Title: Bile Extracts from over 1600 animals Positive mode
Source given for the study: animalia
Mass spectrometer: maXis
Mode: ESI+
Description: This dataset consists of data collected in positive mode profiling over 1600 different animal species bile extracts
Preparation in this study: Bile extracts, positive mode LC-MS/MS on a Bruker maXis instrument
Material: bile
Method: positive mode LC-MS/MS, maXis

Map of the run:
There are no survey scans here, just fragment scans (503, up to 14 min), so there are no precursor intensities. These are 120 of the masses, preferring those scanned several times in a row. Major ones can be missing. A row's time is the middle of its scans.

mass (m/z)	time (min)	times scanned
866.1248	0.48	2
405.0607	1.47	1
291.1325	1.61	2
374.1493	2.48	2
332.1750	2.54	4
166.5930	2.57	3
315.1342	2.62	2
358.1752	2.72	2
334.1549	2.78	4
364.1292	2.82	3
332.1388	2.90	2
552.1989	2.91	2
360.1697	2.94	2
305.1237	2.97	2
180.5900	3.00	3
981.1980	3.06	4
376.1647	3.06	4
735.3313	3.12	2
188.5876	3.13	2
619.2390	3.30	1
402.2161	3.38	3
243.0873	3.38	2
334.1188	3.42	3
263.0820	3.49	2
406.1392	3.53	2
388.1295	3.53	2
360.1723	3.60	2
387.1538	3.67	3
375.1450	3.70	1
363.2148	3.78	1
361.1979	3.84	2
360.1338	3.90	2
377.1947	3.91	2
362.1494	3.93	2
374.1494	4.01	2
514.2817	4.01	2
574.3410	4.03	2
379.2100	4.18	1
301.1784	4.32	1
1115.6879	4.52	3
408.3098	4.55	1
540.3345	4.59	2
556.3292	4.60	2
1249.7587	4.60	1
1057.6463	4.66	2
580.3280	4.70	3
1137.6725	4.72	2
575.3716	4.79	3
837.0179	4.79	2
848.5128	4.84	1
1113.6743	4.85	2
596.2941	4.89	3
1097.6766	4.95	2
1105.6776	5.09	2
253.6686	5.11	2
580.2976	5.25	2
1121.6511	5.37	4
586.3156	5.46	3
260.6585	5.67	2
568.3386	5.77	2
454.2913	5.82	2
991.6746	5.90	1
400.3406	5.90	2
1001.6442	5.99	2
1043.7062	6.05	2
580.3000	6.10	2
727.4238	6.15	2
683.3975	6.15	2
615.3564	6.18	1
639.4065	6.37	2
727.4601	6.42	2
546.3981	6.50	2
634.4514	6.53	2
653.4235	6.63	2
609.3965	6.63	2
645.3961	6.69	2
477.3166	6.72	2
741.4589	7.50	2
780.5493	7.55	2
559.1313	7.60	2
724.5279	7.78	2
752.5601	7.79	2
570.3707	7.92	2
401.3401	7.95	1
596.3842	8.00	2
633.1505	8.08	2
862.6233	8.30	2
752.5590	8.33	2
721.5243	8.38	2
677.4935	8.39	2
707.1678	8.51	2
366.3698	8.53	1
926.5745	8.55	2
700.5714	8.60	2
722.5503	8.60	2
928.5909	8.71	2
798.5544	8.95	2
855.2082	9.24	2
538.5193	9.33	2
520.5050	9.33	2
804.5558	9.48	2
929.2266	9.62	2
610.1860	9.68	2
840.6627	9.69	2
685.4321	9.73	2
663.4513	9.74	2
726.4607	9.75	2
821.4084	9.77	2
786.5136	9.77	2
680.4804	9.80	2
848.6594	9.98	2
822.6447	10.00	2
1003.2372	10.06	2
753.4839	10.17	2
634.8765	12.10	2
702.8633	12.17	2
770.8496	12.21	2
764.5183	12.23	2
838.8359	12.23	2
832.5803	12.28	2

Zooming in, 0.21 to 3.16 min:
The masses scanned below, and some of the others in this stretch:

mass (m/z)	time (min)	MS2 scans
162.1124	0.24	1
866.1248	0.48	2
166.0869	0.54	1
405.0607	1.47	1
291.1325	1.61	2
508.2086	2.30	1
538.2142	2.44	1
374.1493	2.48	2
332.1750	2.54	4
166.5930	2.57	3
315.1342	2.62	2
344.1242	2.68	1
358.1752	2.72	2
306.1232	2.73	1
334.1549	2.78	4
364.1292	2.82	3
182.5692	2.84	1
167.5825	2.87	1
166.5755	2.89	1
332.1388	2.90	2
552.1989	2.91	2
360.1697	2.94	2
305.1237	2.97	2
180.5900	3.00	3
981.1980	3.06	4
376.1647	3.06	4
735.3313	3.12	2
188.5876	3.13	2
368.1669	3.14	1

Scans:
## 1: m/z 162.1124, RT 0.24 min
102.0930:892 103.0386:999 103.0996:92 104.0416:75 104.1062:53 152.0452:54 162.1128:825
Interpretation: The ion is C7H16NO3+. Class: Organonitrogen compounds.

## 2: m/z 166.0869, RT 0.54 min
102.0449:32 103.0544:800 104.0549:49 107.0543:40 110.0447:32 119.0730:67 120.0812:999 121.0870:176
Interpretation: C9H11NO2, seen as [M+H]+; assigned to Phenylalanine, NC(Cc1ccccc1)C(=O)O.
Chance of each structure for C9H11NO2 [M+H]+:
  Phenylalanine, NC(Cc1ccccc1)C(=O)O 0.91
  other 0.09

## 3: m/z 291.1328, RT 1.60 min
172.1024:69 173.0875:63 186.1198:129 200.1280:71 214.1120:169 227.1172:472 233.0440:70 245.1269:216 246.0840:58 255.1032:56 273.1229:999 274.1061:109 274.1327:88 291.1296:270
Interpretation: Precursor loses NH3 to 274.1061, H2O to 273.1229, CH2O2 to 245.1269, CH2O2 + H2O to 227.1172. Assigned ions: 274.1061 C15H16NO4+, 273.1229 C15H17N2O3+, 245.1269 C14H17N2O2+, 227.1172 C14H15N2O+. C15H19N2O4+; most likely C15H18N2O4 as [M+H]+. No structure assigned.

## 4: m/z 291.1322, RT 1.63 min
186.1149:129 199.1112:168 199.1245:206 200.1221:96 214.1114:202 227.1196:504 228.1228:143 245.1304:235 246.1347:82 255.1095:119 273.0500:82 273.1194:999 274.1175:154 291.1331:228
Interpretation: The ion is C15H19N2O4+. A better scan would help confirm this.

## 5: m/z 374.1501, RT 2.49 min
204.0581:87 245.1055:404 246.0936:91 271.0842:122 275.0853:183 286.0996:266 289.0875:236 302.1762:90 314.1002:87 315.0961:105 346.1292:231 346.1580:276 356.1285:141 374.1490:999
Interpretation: Precursor loses CO to 346.1580. Ranked ion formulas (unconfirmed): C20H25NO4P+, score 0.44; C19H21FN3O4+, score 0.15. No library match.

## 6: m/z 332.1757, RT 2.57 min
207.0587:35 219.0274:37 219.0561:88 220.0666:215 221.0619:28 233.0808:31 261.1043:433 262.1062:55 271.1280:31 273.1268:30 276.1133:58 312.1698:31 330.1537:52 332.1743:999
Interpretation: Precursor loses C4H8 to 276.1133. Ion formula probably C18H23FN3O2+.
Chance of each structure for C18H22FN3O2 [M+H]+:
  COc1c(N2CCNC(C)C2)c(F)cc2c(=O)ccn(C3CC3)c12 (in silico) 0.09
  COc1c(N2CCNCC2C)c(F)cc2c(=O)ccn(C3CC3)c12 (in silico) 0.04
  other 0.87

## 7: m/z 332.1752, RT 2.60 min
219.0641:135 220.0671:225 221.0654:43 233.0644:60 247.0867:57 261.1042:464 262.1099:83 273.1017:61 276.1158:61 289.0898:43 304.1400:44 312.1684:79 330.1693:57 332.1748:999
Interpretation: Precursor loses HF to 312.1684, C3H9N to 273.1017. Ion formula probably C18H23FN3O2+.
Chance of each structure for C18H22FN3O2 [M+H]+:
  COc1c(N2CCNCC2C)c(F)cc2c(=O)ccn(C3CC3)c12 (in silico) 0.09
  COc1c(N2CCNC(C)C2)c(F)cc2c(=O)ccn(C3CC3)c12 (in silico) 0.04
  other 0.87

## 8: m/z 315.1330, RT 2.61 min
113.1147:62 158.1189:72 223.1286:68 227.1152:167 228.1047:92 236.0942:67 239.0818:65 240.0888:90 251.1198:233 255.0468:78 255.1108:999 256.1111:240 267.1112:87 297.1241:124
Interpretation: Precursor loses H2O to 297.1241. Ion formula probably C17H19N2O4+. A better scan would help confirm this.

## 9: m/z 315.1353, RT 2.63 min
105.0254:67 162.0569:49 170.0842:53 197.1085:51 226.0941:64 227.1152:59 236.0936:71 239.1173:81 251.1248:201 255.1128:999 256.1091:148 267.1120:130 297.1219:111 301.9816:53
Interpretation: C17H19N2O4+; most likely C17H18N2O4 as [M+H]+. No structure assigned. A better scan would help confirm this.
Chance of each structure for C17H18N2O4 [M+H]+:
  DMCM, CCc1c(C(=O)OC)ncc2[nH]c3cc(OC)c(OC)cc3c12 0.14
  other 0.86

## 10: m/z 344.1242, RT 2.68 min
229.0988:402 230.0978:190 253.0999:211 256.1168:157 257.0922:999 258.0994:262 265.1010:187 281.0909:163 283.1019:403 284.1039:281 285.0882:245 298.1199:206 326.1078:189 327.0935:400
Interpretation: Precursor loses CH2O2 to 298.1199, C2H4O2 to 284.1039. Ranked ion formulas (unconfirmed): C15H20F2N3O2S+, score 0.46. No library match.

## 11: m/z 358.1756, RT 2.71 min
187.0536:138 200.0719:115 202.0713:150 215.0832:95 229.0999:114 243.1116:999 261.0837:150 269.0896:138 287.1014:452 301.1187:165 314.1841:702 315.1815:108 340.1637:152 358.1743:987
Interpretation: C19H24N3O4+; most likely C19H23N3O4 as [M+H]+. No structure assigned.

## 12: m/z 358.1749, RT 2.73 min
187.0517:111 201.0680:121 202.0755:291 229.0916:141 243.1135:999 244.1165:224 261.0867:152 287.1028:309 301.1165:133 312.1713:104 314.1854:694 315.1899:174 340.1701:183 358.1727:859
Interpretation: Precursor loses CO2 to 314.1854, CH2O2 to 312.1713. No formula scored well. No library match.

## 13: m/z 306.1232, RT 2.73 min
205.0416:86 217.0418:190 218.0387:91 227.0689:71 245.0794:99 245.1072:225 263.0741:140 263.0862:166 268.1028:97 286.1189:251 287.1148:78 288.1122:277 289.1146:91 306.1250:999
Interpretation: Precursor loses H2O to 288.1122, HF to 286.1189. Tentatively NCCNc1cc2c(cc1F)c(=O)c(C(=O)O)cn2C1CC1 (C15H16FN3O3, [M+H]+).
Chance of each structure for C15H16FN3O3 [M+H]+:
  NCCNc1cc2c(cc1F)c(=O)c(C(=O)O)cn2C1CC1 0.50
  other 0.50

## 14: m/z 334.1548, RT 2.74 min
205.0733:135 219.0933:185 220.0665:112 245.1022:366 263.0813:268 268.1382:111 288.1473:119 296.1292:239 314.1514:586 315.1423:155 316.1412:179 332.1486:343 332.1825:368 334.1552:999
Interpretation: Likely Pefloxacin, CCn1cc(C(=O)O)c(=O)c2cc(F)c(N3CCN(C)CC3)cc21 or a close isomer (C17H20FN3O3, [M+H]+).

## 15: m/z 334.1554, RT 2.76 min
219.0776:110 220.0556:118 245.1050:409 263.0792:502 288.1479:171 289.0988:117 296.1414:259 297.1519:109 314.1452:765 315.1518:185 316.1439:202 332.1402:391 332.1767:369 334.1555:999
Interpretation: Precursor loses C2H7N to 289.0988. Ion formula probably C17H21FN3O3+.

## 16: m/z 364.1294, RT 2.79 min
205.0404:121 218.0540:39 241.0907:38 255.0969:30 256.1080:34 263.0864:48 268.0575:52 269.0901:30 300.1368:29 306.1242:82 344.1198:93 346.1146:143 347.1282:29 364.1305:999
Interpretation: C17H19FN3O5+; most likely C17H18FN3O5 as [M+H]+. No structure assigned.
Chance of each structure for C17H18FN3O5 [M+H]+:
  O=C(O)c1cn(C2CC2)c2c(O)c([N+]3([O-])CCNCC3)c(F)cc2c1=O (in silico) 0.12
  other 0.88

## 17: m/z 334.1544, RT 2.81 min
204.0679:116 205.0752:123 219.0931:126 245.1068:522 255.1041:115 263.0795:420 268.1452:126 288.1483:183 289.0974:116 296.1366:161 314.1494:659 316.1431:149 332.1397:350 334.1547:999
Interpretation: C17H21FN3O3+; most likely C17H20FN3O3 as [M+H]+. No structure assigned. Class: Quinolines and derivatives.

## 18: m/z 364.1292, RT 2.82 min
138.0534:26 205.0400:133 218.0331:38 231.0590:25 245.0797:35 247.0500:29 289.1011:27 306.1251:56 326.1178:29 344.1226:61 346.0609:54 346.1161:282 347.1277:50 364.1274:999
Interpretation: Precursor loses HF to 344.1226. C17H19FN3O5+; most likely C17H18FN3O5 as [M+H]+. No structure assigned. A better scan would help confirm this.

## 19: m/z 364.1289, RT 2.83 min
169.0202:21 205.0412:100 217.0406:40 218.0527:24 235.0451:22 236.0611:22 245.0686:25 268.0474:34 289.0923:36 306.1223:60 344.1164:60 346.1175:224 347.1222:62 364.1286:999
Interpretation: Fragments: 346.1175 C17H17FN3O4+, 236.0611 C14H7FN3+, 205.0412 C10H6FN2O2+. C17H19FN3O5+; most likely C17H18FN3O5 as [M+H]+. No structure assigned. Class: Quinolines and derivatives.

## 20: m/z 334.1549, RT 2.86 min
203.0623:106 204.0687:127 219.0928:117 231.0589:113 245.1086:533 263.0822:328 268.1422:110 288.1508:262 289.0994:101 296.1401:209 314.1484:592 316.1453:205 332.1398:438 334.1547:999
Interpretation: C17H21FN3O3+; most likely C17H20FN3O3 as [M+H]+. No structure assigned.

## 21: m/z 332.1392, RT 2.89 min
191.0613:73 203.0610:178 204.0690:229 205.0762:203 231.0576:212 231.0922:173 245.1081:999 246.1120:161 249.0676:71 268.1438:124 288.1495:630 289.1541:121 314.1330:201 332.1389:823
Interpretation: C17H19FN3O3+; most likely C17H18FN3O3 as [M+H]+. No structure assigned.

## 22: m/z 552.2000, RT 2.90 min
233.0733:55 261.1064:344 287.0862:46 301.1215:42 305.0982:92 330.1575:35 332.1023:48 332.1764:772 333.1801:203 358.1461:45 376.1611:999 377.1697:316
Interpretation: Fragments: 332.1023 C16H15FN3O4+, 233.0733 C12H10FN2O2+. Ion formula probably C25H31FN3O10+. Class: Quinolines and derivatives.
Chance of each structure for C25H30FN3O10 [M+H]+:
  CCN1CCN(c2c(F)cc3c(=O)c(C(=O)OC4OC(C(=O)O)C(O)C(O)C4O)cn4c3c2OCC4C)CC1 (in silico) 0.13
  other 0.87

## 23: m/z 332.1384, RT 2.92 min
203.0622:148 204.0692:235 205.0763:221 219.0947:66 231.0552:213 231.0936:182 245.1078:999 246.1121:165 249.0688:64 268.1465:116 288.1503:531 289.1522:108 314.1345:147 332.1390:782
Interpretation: Assigned ions: 288.1503 C16H19FN3O+, 231.0552 C12H8FN2O2+. C17H19FN3O3+; most likely C17H18FN3O3 as [M+H]+. No structure assigned.

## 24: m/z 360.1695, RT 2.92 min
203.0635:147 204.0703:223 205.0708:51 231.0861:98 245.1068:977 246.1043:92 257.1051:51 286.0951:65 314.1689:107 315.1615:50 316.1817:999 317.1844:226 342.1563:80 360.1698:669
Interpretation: Tentative: Enrofloxacin (C19H22FN3O3, [M+H]+), CCN1CCN(c2cc3c(cc2F)c(=O)c(C(=O)O)cn3C2CC2)CC1, or a close isomer. Ambiguous: Grepafloxacin (Cc1c(F)c(N2CCNC(C)C2)cc2c1c(=O)c(C(=O)O)cn2C1CC1) fits too.

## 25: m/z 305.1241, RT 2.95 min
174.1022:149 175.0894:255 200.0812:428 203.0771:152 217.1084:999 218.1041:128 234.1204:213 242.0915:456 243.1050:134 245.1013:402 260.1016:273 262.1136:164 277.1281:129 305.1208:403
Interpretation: C14H17N4O4+; most likely C14H16N4O4 as [M+H]+. No structure assigned. A better scan would help confirm this.

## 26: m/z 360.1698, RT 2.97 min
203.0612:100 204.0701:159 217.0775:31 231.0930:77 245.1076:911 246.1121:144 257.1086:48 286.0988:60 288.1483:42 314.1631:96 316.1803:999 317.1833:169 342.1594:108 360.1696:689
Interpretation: Losses: H2O (water) to 342.1594, CO2 (carbon dioxide) to 316.1803. C19H22FN3O3, seen as [M+H]+. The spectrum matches Enrofloxacin, C(C)N1CCN(c2cc3c(cc2F)c(=O)c(C(=O)O)cn3C2CC2)CC1 (MSI level 2).

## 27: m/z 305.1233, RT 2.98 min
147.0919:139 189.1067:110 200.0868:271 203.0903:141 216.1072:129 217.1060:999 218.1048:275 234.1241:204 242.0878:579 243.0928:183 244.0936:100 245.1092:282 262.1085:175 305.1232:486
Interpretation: Ion formula probably C14H17N4O4+. A better scan would help confirm this.

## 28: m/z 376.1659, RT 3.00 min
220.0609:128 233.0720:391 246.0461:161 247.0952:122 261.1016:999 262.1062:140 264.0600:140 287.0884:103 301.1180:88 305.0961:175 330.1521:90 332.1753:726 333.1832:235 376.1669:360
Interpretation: Assigned product ions: 332.1753 C18H23FN3O2+, 301.1180 C16H17N2O4+, 233.0720 C12H10FN2O2+, 220.0609 C11H10NO4+. C19H23FN3O4+; most likely C19H22FN3O4 as [M+H]+. No structure assigned. Class: Quinolines and derivatives.
Chance of each structure for C19H22FN3O4 [M+H]+:
  CCN1CCN(c2c(F)cc3c(=O)c(C(=O)O)cn4c3c2OCC4C)CC1 0.10
  CCN1CCN(c2c(F)cc3c(=O)c(C(=O)O)cn(C4CC4)c3c2O)CC1 (in silico) 0.03
  other 0.87

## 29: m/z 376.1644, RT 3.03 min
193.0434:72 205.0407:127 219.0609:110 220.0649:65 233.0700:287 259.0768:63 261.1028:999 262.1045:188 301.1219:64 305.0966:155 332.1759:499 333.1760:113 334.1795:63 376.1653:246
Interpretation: C19H23FN3O4+; most likely C19H22FN3O4 as [M+H]+. No structure assigned. Class: Quinolines and derivatives.
Chance of each structure for C19H22FN3O4 [M+H]+:
  CCN1CCN(c2c(F)cc3c(=O)c(C(=O)O)cn4c3c2OCC4C)CC1 0.10
  CCN1CCN(c2c(F)cc3c(=O)c(C(=O)O)cn(C4CC4)c3c2O)CC1 (in silico) 0.03
  other 0.87

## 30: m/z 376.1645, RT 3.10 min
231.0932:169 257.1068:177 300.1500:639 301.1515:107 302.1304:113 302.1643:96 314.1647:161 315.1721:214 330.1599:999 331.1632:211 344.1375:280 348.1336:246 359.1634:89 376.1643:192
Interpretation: Peaks explained: 348.1336 C17H19FN3O4+, 330.1599 C18H21FN3O2+, 315.1721 C18H23N2O3+, 300.1500 C17H19FN3O+. C19H23FN3O4+; most likely C19H22FN3O4 as [M+H]+. No structure assigned.
Chance of each structure for C19H22FN3O4 [M+H]+:
  CC[N+]1([O-])CCN(c2cc3c(cc2F)c(=O)c(C(=O)O)cn3C2CC2)CC1 0.38
  CC1CCc2c(N3CC[N+](C)([O-])CC3)c(F)cc3c(=O)c(C(=O)O)cn1c23 (in silico) 0.04
  other 0.58

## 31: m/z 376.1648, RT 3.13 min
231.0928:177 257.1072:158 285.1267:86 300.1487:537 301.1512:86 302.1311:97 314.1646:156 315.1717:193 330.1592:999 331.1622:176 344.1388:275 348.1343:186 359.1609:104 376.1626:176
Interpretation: Fragment formulas: 344.1388 C18H19FN3O3+, 330.1592 C18H21FN3O2+, 315.1717 C18H23N2O3+. The ion is C19H23FN3O4+. Class: Quinolines and derivatives.

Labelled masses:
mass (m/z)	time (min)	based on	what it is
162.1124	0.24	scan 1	C7H16NO3+
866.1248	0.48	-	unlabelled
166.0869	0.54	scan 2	Phenylalanine, C9H11NO2 [M+H]+
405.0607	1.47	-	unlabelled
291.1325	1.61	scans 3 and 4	probably C15H18N2O4 [M+H]+
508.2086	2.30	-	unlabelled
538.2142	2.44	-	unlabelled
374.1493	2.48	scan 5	unlabelled
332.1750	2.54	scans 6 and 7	tentatively C18H23FN3O2+
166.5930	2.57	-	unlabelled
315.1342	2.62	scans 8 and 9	probably C17H18N2O4 [M+H]+
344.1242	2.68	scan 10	unlabelled
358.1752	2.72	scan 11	probably C19H23N3O4 [M+H]+
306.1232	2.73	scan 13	tentatively NCCNc1cc2c(cc1F)c(=O)c(C(=O)O)cn2C1CC1, C15H16FN3O3 [M+H]+
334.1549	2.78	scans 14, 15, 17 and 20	likely Pefloxacin or an isomer, C17H20FN3O3 [M+H]+
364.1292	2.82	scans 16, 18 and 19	probably C17H18FN3O5 [M+H]+
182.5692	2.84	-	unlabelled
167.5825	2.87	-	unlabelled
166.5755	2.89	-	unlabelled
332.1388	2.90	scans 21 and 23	probably C17H18FN3O3 [M+H]+
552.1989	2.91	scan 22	tentatively C25H31FN3O10+
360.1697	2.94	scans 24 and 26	putatively Enrofloxacin, C19H22FN3O3 [M+H]+
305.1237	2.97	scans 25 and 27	probably C14H16N4O4 [M+H]+
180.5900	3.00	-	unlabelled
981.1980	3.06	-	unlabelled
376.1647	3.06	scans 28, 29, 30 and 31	probably C19H22FN3O4 [M+H]+
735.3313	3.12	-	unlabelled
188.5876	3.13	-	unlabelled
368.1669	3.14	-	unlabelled